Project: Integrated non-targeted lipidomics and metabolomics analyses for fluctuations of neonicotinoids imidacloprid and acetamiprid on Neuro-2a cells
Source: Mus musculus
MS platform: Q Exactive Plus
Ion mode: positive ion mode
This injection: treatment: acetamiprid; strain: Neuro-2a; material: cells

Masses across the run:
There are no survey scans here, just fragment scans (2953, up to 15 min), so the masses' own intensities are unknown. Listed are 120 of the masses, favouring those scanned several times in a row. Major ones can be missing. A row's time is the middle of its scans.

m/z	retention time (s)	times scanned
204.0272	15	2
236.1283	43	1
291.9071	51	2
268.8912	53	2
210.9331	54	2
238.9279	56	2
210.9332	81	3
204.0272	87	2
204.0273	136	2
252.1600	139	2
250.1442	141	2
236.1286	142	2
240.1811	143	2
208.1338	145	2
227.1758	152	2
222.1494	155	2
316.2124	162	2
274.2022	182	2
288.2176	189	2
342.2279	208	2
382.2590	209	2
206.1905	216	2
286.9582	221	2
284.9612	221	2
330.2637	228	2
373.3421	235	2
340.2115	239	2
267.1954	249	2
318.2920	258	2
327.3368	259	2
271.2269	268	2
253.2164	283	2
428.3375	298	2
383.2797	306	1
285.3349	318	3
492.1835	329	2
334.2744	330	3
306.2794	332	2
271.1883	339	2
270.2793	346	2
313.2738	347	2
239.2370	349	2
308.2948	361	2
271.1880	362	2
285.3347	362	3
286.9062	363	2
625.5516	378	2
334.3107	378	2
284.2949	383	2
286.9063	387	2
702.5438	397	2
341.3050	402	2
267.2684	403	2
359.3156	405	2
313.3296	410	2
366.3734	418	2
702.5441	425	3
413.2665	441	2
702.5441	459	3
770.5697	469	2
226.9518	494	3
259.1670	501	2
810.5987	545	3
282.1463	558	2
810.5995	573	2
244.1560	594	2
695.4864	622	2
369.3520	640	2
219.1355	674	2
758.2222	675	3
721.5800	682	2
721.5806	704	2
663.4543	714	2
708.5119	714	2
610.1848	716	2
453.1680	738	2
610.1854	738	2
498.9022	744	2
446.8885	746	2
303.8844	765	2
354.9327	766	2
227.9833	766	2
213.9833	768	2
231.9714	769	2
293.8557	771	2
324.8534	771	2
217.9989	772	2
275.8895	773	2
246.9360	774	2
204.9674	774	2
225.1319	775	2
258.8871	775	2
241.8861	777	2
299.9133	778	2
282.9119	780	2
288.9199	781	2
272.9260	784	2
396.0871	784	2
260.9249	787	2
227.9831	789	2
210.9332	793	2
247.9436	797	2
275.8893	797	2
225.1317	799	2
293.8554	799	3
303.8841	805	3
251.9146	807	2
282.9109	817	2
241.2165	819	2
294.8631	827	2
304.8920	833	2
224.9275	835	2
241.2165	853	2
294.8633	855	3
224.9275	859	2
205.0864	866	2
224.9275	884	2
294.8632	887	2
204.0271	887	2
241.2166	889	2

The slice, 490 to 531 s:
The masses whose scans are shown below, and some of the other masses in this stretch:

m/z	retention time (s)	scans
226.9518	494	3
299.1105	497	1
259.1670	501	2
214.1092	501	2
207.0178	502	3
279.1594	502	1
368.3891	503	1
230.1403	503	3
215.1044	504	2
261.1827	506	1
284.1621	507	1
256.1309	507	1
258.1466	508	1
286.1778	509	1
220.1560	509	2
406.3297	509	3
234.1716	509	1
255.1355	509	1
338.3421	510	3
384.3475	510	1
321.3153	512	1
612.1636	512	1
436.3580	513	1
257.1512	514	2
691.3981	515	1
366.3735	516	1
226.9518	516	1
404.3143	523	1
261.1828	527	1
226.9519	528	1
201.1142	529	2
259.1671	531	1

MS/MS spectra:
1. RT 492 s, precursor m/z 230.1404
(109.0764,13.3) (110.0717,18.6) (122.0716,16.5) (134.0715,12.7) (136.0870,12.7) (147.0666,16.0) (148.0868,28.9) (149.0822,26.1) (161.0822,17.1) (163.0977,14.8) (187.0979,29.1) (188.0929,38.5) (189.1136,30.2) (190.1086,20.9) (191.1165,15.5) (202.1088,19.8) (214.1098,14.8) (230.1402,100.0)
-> Ion formula probably C12H16N5+. Another ion of the same compound would help confirm this. Confidence 0.63.
Peak assignments:
m/z 109.0764 C6H9N2+
m/z 110.0717 C5H8N3+
m/z 122.0716 C6H8N3+
m/z 134.0715 C7H8N3+ loss of C5H8N2
m/z 136.0870 C7H10N3+ loss of C5H6N2
m/z 147.0666 C7H7N4+ loss of C5H9N
m/z 148.0868 C8H10N3+ loss of C4H6N2
m/z 149.0822 C7H9N4+ loss of C5H7N
m/z 161.0822 C8H9N4+ loss of C4H7N
m/z 163.0977 C8H11N4+ loss of C4H5N
m/z 187.0979 C10H11N4+ loss of C2H5N
m/z 188.0929 C9H10N5+ loss of C3H6
m/z 189.1136 C10H13N4+ loss of C2H3N
m/z 190.1086 C9H12N5+ loss of C3H4
m/z 191.1165 C9H13N5+•
m/z 202.1088 C10H12N5+ loss of C2H4
m/z 214.1098 C11H12N5+ loss of CH4
m/z 230.1402 C12H16N5+ (precursor)

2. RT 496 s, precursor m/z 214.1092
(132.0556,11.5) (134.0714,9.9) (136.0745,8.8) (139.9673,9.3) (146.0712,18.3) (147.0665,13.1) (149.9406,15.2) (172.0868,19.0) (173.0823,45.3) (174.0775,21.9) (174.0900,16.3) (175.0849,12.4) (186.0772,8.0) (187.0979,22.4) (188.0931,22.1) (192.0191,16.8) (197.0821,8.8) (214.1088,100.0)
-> Ion formula probably C11H12N5+. The call may need more than this one scan. Confidence 0.75.
Peak assignments:
m/z 132.0556 C7H6N3+ loss of C4H6N2
m/z 134.0714 C7H8N3+ loss of C4H4N2
m/z 136.0745 C6H8N4+•
m/z 146.0712 C8H8N3+ loss of C3H4N2
m/z 147.0665 C7H7N4+ loss of C4H5N
m/z 172.0868 C10H10N3+ loss of CH2N2
m/z 173.0823 C9H9N4+ loss of C2H3N
m/z 174.0775 C8H8N5+ loss of C3H4
m/z 174.0900 C9H10N4+•
m/z 186.0772 C9H8N5+ loss of C2H4
m/z 187.0979 C10H11N4+ loss of HCN
m/z 188.0931 C9H10N5+ loss of C2H2
m/z 197.0821 C11H9N4+ loss of NH3
m/z 214.1088 C11H12N5+ (precursor)

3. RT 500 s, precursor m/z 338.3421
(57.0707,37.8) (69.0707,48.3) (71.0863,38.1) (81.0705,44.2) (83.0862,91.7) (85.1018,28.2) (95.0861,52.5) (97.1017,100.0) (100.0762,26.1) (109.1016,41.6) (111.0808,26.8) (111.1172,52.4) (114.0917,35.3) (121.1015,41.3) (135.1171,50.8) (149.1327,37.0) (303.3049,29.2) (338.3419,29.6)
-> Composition C22H44NO+; not identified further. Confidence 1.00. Likely class: Fatty Acyls.
Peak assignments:
m/z 57.0707 C4H9+
m/z 69.0707 C5H9+
m/z 71.0863 C5H11+
m/z 81.0705 C6H9+
m/z 83.0862 C6H11+
m/z 85.1018 C6H13+
m/z 95.0861 C7H11+
m/z 97.1017 C7H13+
m/z 100.0762 C5H10NO+
m/z 109.1016 C8H13+
m/z 111.0808 C7H11O+
m/z 111.1172 C8H15+
m/z 114.0917 C6H12NO+
m/z 121.1015 C9H13+
m/z 135.1171 C10H15+
m/z 149.1327 C11H17+
m/z 303.3049 C22H39+ loss of H2O + NH3
m/z 338.3419 C22H44NO+ (precursor)

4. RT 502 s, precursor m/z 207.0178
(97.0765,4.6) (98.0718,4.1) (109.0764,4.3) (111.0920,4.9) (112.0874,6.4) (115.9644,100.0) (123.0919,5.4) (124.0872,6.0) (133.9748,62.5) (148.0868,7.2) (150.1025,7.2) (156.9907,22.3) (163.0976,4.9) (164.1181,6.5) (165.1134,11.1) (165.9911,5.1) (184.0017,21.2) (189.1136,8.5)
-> Unknown.

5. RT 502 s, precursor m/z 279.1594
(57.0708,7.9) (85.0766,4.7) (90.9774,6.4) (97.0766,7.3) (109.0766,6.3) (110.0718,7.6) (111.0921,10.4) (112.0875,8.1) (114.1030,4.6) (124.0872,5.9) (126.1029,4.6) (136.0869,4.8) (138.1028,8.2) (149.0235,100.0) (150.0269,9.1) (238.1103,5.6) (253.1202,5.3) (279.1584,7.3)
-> C16H23O4+; most likely C16H22O4 as [M+H]+. No structure assigned. Confidence 0.87. Likely class: Benzene and substituted derivatives.
Candidates for C16H22O4 [M+H]+, with the chance of each:
Diisobutyl phthalate, CC(C)COC(=O)c1ccccc1C(=O)OCC(C)C 9%
Octyl hydrogen phthalate, CCCCCCCCOC(=O)c1ccccc1C(=O)O 5%
MEHP, CCCCC(CC)COC(=O)c1ccccc1C(=O)O 4%
Dibutyl phthalate, CCCCOC(=O)c1ccccc1C(=O)OCCCC 3%
not listed 79%
Peak assignments:
m/z 57.0708 C4H9+
m/z 149.0235 C8H5O3+
m/z 279.1584 C16H23O4+ (precursor)

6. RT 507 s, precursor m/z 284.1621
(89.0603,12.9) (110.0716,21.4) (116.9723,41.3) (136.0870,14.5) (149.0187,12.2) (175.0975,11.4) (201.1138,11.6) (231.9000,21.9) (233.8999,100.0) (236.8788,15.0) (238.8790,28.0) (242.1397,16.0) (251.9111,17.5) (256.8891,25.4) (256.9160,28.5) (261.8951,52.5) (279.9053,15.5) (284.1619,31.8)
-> By mass alone: 136.0870 C7H10N3+, 110.0716 C5H8N3+, 89.0603 C4H9O2+. Possible markers: 110.0716 (histidine immonium).

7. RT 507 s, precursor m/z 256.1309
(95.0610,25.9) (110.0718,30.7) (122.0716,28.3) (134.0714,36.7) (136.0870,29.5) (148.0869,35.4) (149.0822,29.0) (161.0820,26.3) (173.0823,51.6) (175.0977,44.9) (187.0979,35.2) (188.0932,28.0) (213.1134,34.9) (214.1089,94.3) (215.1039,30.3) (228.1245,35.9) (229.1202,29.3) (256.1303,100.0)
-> Mass differences fit HCN to 229.1202. By mass alone: 148.0869 C8H10N3+, 136.0870 C7H10N3+, 134.0714 C7H8N3+, 122.0716 C6H8N3+, 95.0610 C5H7N2+.

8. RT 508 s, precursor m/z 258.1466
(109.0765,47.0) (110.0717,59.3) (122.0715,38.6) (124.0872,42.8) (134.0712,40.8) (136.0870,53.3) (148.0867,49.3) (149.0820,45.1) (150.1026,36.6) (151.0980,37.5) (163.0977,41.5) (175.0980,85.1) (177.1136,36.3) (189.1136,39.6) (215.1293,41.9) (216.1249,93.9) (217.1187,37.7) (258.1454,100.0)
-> By mass alone: 150.1026 C8H12N3+, 136.0870 C7H10N3+, 124.0872 C6H10N3+, 122.0715 C6H8N3+, 110.0717 C5H8N3+, 109.0765 C6H9N2+. Possible markers: 110.0717 (histidine immonium). Ranked ion formulas (unconfirmed): C12H16N7+ 0.39.

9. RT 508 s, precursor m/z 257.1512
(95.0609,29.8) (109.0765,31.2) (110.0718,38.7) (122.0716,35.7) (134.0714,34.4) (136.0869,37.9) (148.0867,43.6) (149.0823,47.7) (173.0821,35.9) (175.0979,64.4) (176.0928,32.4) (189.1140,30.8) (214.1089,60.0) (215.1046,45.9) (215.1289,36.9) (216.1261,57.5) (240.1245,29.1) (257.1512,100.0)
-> Ion formula probably C13H17N6+. Another ion of the same compound would help confirm this. Confidence 0.74.
Peak assignments:
m/z 95.0609 C5H7N2+
m/z 109.0765 C6H9N2+
m/z 110.0718 C5H8N3+
m/z 122.0716 C6H8N3+
m/z 134.0714 C7H8N3+
m/z 136.0869 C7H10N3+
m/z 148.0867 C8H10N3+
m/z 149.0823 C7H9N4+
m/z 173.0821 C9H9N4+ loss of C4H8N2
m/z 175.0979 C9H11N4+ loss of C4H6N2
m/z 176.0928 C8H10N5+ loss of C5H7N
m/z 189.1140 C10H13N4+ loss of C3H4N2
m/z 214.1089 C11H12N5+ loss of C2H5N
m/z 215.1046 C10H11N6+ loss of C3H6
m/z 215.1289 C12H15N4+ loss of CH2N2
m/z 216.1261 C11H14N5+ loss of C2H3N
m/z 240.1245 C13H14N5+ loss of NH3
m/z 257.1512 C13H17N6+ (precursor)

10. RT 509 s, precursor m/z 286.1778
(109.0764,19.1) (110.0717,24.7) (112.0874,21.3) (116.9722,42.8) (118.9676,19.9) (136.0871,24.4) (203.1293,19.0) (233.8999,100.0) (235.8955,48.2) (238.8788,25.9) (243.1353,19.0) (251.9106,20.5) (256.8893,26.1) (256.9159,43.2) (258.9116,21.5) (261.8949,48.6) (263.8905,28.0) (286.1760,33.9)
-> By mass alone: 136.0871 C7H10N3+, 110.0717 C5H8N3+, 109.0764 C6H9N2+. Possible markers: 110.0717 (histidine immonium).

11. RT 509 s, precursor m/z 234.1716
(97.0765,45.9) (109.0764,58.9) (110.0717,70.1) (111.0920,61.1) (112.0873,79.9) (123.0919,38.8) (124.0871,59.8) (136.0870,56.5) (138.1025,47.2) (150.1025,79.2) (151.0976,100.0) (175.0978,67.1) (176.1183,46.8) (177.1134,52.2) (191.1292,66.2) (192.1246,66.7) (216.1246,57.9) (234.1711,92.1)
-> Mass differences fit C3H6 to 192.1246, C3H9N to 175.0978. Ranked ion formulas (unconfirmed): C12H20N5+ 0.66. Assuming C12H20N5+: fragments: 192.1246 C9H14N5+, 191.1292 C10H15N4+, 176.1183 C10H14N3+, 175.0978 C9H11N4+, 151.0976 C7H11N4+, 150.1025 C8H12N3+, 138.1025 C7H12N3+, 136.0870 C7H10N3+, 124.0871 C6H10N3+, 123.0919 C7H11N2+, 112.0873 C5H10N3+, 111.0920 C6H11N2+, 110.0717 C5H8N3+, 109.0764 C6H9N2+, 97.0765 C5H9N2+.

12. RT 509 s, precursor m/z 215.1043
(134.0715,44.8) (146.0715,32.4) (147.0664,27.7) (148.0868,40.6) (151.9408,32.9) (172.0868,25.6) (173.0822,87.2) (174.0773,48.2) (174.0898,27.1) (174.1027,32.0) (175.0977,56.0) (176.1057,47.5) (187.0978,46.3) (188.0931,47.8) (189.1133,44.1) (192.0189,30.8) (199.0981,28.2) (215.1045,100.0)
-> Ion formula probably C10H11N6+. The call may need more than this one scan. Confidence 0.82.
Peak assignments:
m/z 134.0715 C7H8N3+ loss of C3H3N3
m/z 146.0715 C8H8N3+ loss of C2H3N3
m/z 147.0664 C7H7N4+ loss of C3H4N2
m/z 148.0868 C8H10N3+ loss of C2HN3
m/z 173.0822 C9H9N4+ loss of CH2N2
m/z 174.0773 C8H8N5+ loss of C2H3N
m/z 174.0898 C9H10N4+•
m/z 175.0977 C9H11N4+ loss of CN2
m/z 188.0931 C9H10N5+ loss of HCN
m/z 215.1045 C10H11N6+ (precursor)

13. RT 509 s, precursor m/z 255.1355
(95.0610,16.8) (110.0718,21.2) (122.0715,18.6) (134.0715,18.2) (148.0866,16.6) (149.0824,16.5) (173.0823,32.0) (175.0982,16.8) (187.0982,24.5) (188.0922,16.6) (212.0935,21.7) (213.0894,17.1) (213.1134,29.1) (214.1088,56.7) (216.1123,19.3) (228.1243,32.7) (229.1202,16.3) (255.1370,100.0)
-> Mass differences fit HCN to 228.1243, C3H6 to 213.0894. Ranked ion formulas (unconfirmed): C13H15N6+ 0.74. The first would be C13H14N6 as [M+H]+. Assuming C13H15N6+: fragments: 229.1202 C11H13N6+, 228.1243 C12H14N5+, 214.1088 C11H12N5+, 213.1134 C12H13N4+, 213.0894 C10H9N6+, 212.0935 C11H10N5+, 187.0982 C10H11N4+, 175.0982 C9H11N4+, 173.0823 C9H9N4+, 149.0824 C7H9N4+, 148.0866 C8H10N3+, 134.0715 C7H8N3+, 122.0715 C6H8N3+, 110.0718 C5H8N3+, 95.0610 C5H7N2+.

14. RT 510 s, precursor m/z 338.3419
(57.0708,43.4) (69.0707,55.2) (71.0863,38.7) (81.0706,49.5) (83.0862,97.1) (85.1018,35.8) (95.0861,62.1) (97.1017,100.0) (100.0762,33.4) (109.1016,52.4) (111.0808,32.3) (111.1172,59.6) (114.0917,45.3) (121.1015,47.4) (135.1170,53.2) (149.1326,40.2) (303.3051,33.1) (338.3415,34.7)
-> Composition C22H44NO+; not identified further. Confidence 0.98. Likely class: Fatty Acyls.
Peak assignments:
m/z 57.0708 C4H9+
m/z 69.0707 C5H9+
m/z 71.0863 C5H11+
m/z 81.0706 C6H9+
m/z 83.0862 C6H11+
m/z 85.1018 C6H13+
m/z 95.0861 C7H11+
m/z 97.1017 C7H13+
m/z 100.0762 C5H10NO+
m/z 109.1016 C8H13+
m/z 111.0808 C7H11O+
m/z 111.1172 C8H15+
m/z 114.0917 C6H12NO+
m/z 121.1015 C9H13+
m/z 135.1170 C10H15+
m/z 149.1326 C11H17+
m/z 303.3051 C22H39+ loss of H2O + NH3
m/z 338.3415 C22H44NO+ (precursor)

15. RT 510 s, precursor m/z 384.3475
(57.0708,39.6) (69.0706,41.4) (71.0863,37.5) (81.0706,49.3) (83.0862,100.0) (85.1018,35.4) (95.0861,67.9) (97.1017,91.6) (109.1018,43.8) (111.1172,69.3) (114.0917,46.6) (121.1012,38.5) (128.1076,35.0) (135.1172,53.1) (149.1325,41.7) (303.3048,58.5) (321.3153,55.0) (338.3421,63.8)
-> C23H46NO3+; most likely C23H45NO3 as [M+H]+. No structure assigned. Confidence 0.97.
Peak assignments:
m/z 57.0708 C4H9+
m/z 69.0706 C5H9+
m/z 71.0863 C5H11+
m/z 81.0706 C6H9+
m/z 83.0862 C6H11+
m/z 85.1018 C6H13+
m/z 95.0861 C7H11+
m/z 97.1017 C7H13+
m/z 109.1018 C8H13+
m/z 111.1172 C8H15+
m/z 114.0917 C6H12NO+
m/z 121.1012 C9H13+
m/z 128.1076 C7H14NO+
m/z 135.1172 C10H15+
m/z 149.1325 C11H17+
m/z 303.3048 C22H39+
m/z 321.3153 C22H41O+ loss of CH5NO2
m/z 338.3421 C22H44NO+ loss of CH2O2

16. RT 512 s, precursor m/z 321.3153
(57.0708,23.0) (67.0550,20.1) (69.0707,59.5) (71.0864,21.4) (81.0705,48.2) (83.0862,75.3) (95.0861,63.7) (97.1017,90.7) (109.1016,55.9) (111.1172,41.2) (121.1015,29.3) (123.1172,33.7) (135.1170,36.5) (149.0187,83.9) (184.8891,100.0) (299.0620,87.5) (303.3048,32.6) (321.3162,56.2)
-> Composition C22H41O+; not identified further. Confidence 0.99.
Peak assignments:
m/z 57.0708 C4H9+
m/z 67.0550 C5H7+
m/z 69.0707 C5H9+
m/z 71.0864 C5H11+
m/z 81.0705 C6H9+
m/z 83.0862 C6H11+
m/z 95.0861 C7H11+
m/z 97.1017 C7H13+
m/z 109.1016 C8H13+
m/z 111.1172 C8H15+
m/z 121.1015 C9H13+
m/z 123.1172 C9H15+
m/z 135.1170 C10H15+
m/z 303.3048 C22H39+ loss of H2O
m/z 321.3162 C22H41O+ (precursor)

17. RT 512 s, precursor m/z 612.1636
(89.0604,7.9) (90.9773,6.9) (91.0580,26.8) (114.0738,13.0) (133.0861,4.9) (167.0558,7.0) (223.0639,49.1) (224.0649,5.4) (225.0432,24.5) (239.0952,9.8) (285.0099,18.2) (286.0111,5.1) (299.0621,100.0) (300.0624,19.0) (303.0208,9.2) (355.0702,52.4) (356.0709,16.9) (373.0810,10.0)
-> Likely siloxane background ion. Confidence 0.95.

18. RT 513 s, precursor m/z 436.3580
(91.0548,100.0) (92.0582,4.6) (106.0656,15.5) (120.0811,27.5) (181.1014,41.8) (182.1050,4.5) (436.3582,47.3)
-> [M+H]+ of C30H45NO; a weak lead is N,N-dibenzylhexadecanamide, CCCCCCCCCCCCCCCC(=O)N(Cc1ccccc1)Cc1ccccc1 or something close to it. Confidence 0.66.
Peak assignments:
m/z 91.0548 C7H7+
m/z 106.0656 C7H8N+
m/z 120.0811 C8H10N+
m/z 181.1014 C14H13+
m/z 436.3582 C30H46NO+ (precursor)

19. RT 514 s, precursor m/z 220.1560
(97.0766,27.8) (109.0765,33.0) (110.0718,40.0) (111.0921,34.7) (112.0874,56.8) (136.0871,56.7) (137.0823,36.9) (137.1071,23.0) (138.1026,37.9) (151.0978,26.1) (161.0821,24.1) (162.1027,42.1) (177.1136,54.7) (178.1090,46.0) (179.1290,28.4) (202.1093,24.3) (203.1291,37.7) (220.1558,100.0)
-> Ion formula probably C11H18N5+. Confidence 0.52.
Peak assignments:
m/z 97.0766 C5H9N2+
m/z 109.0765 C6H9N2+
m/z 110.0718 C5H8N3+
m/z 111.0921 C6H11N2+
m/z 112.0874 C5H10N3+
m/z 136.0871 C7H10N3+ loss of C4H8N2
m/z 137.0823 C6H9N4+ loss of C5H9N
m/z 137.1071 C8H13N2+ loss of C3H5N3
m/z 138.1026 C7H12N3+ loss of C4H6N2
m/z 151.0978 C7H11N4+ loss of C4H7N
m/z 161.0821 C8H9N4+ loss of C3H9N
m/z 162.1027 C9H12N3+ loss of C2H6N2
m/z 178.1090 C8H12N5+ loss of C3H6
m/z 179.1290 C9H15N4+ loss of C2H3N
m/z 203.1291 C11H15N4+ loss of NH3
m/z 220.1558 C11H18N5+ (precursor)

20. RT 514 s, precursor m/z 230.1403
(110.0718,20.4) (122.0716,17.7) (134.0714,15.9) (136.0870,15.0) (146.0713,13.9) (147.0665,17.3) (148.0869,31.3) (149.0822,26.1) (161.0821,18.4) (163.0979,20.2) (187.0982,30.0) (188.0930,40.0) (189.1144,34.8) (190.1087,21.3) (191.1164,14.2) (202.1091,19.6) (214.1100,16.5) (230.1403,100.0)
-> Ion formula probably C12H16N5+. Confidence 0.53.
Peak assignments:
m/z 110.0718 C5H8N3+
m/z 122.0716 C6H8N3+
m/z 134.0714 C7H8N3+ loss of C5H8N2
m/z 136.0870 C7H10N3+ loss of C5H6N2
m/z 146.0713 C8H8N3+ loss of C4H8N2
m/z 147.0665 C7H7N4+ loss of C5H9N
m/z 148.0869 C8H10N3+ loss of C4H6N2
m/z 149.0822 C7H9N4+ loss of C5H7N
m/z 161.0821 C8H9N4+ loss of C4H7N
m/z 163.0979 C8H11N4+ loss of C4H5N
m/z 187.0982 C10H11N4+ loss of C2H5N
m/z 188.0930 C9H10N5+ loss of C3H6
m/z 189.1144 C10H13N4+ loss of C2H3N
m/z 190.1087 C9H12N5+ loss of C3H4
m/z 191.1164 C9H13N5+•
m/z 202.1091 C10H12N5+ loss of C2H4
m/z 214.1100 C11H12N5+ loss of CH4
m/z 230.1403 C12H16N5+ (precursor)

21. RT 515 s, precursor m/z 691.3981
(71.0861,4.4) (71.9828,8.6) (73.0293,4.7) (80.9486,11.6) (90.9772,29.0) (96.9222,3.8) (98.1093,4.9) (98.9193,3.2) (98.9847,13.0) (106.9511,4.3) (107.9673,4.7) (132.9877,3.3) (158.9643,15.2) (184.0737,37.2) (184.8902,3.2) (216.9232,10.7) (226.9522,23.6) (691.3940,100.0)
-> By mass alone: 73.0293 C3H5O2+, 71.0861 C5H11+.

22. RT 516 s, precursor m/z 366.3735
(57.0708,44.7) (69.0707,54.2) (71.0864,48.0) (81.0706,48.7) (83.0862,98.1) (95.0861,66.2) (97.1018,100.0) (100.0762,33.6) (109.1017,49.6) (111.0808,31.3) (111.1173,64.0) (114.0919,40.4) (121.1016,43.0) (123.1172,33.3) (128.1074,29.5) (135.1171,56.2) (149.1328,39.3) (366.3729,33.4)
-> C24H48NO+; most likely C24H47NO as [M+H]+. No structure assigned. Confidence 0.90. Likely class: Fatty Acyls.
Peak assignments:
m/z 57.0708 C4H9+
m/z 69.0707 C5H9+
m/z 71.0864 C5H11+
m/z 81.0706 C6H9+
m/z 83.0862 C6H11+
m/z 95.0861 C7H11+
m/z 97.1018 C7H13+
m/z 100.0762 C5H10NO+
m/z 109.1017 C8H13+
m/z 111.0808 C7H11O+
m/z 111.1173 C8H15+
m/z 114.0919 C6H12NO+
m/z 121.1016 C9H13+
m/z 123.1172 C9H15+
m/z 128.1074 C7H14NO+
m/z 135.1171 C10H15+
m/z 149.1328 C11H17+
m/z 366.3729 C24H48NO+ (precursor)

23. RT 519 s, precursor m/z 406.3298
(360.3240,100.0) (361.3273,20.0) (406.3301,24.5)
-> Ion formula probably C23H45NNaO3+. A better scan would help confirm this. Confidence 0.90.
Candidates for C23H45NO3 [M+Na]+, with the chance of each:
Serinolamide A, CCCCCCCCCCCCCC=CCCC(=O)N(C)C(CO)COC 21%
11-(dodecanoylamino)undecanoic acid, CCCCCCCCCCCC(=O)NCCCCCCCCCCC(=O)O 3%
not listed 76%
Peak assignments:
m/z 360.3240 C22H43NNaO+ loss of CH2O2
m/z 406.3301 C23H45NNaO3+ (precursor)

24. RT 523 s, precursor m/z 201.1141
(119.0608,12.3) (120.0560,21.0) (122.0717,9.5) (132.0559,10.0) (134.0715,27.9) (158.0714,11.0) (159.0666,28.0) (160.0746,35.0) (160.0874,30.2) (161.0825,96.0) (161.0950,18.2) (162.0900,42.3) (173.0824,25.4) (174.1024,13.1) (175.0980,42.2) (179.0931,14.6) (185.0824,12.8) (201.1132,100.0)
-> Ion formula probably C11H13N4+. The call may need more than this one scan. Confidence 0.64.
Peak assignments:
m/z 119.0608 C7H7N2+ loss of C4H6N2
m/z 120.0560 C6H6N3+ loss of C5H7N
m/z 122.0717 C6H8N3+ loss of C5H5N
m/z 132.0559 C7H6N3+ loss of C4H7N
m/z 134.0715 C7H8N3+ loss of C4H5N
m/z 158.0714 C9H8N3+ loss of C2H5N
m/z 159.0666 C8H7N4+ loss of C3H6
m/z 160.0746 C8H8N4+•
m/z 160.0874 C9H10N3+ loss of C2H3N
m/z 161.0825 C8H9N4+ loss of C3H4
m/z 161.0950 C9H11N3+•
m/z 162.0900 C8H10N4+•
m/z 173.0824 C9H9N4+ loss of C2H4
m/z 174.1024 C10H12N3+ loss of HCN
m/z 175.0980 C9H11N4+ loss of C2H2
m/z 185.0824 C10H9N4+ loss of CH4
m/z 201.1132 C11H13N4+ (precursor)

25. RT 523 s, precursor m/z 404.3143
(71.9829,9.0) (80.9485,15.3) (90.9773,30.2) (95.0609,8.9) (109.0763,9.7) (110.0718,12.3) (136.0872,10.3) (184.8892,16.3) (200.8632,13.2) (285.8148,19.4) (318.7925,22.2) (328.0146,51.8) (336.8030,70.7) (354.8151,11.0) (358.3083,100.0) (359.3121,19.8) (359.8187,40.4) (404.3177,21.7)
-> By mass alone: 136.0872 C7H10N3+, 109.0763 C6H9N2+, 95.0609 C5H7N2+.

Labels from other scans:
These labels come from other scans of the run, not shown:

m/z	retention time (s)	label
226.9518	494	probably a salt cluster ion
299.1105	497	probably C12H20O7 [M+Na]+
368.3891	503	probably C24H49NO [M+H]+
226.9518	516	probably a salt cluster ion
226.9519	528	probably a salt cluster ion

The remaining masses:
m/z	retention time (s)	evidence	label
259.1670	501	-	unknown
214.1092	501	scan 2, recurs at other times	tentatively C11H12N5+ (perhaps background, or a peak's tail)
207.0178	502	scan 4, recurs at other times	unknown (perhaps background, or a peak's tail)
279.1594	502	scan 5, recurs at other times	probably C16H22O4 [M+H]+ (perhaps background, or a peak's tail)
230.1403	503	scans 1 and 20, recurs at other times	tentatively C12H16N5+ (perhaps background, or a peak's tail)
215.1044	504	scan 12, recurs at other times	tentatively C10H11N6+ (perhaps background, or a peak's tail)
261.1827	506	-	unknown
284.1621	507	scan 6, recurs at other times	unknown (perhaps background, or a peak's tail)
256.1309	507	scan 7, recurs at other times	unknown (perhaps background, or a peak's tail)
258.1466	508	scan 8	unknown
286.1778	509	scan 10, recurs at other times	unknown (perhaps background, or a peak's tail)
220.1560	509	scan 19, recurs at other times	tentatively C11H18N5+ (perhaps background, or a peak's tail)
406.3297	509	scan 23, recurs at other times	tentatively C23H45NNaO3+ (perhaps background, or a peak's tail)
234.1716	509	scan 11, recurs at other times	unknown (perhaps background, or a peak's tail)
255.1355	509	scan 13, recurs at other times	unknown (perhaps background, or a peak's tail)
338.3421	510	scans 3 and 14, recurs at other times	C22H44NO+ (perhaps background, or a peak's tail)
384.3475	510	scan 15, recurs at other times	probably C23H45NO3 [M+H]+ (perhaps background, or a peak's tail)
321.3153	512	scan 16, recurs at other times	C22H41O+ (perhaps background, or a peak's tail)
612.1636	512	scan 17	probably a siloxane background ion
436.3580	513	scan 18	tentatively N,N-dibenzylhexadecanamide or an isomer, C30H45NO [M+H]+, usually a lab contaminant
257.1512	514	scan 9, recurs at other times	tentatively C13H17N6+ (perhaps background, or a peak's tail)
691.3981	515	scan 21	unknown
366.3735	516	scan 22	probably C24H47NO [M+H]+
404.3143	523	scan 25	unknown
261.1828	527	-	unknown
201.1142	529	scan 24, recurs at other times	tentatively C11H13N4+ (perhaps background, or a peak's tail)
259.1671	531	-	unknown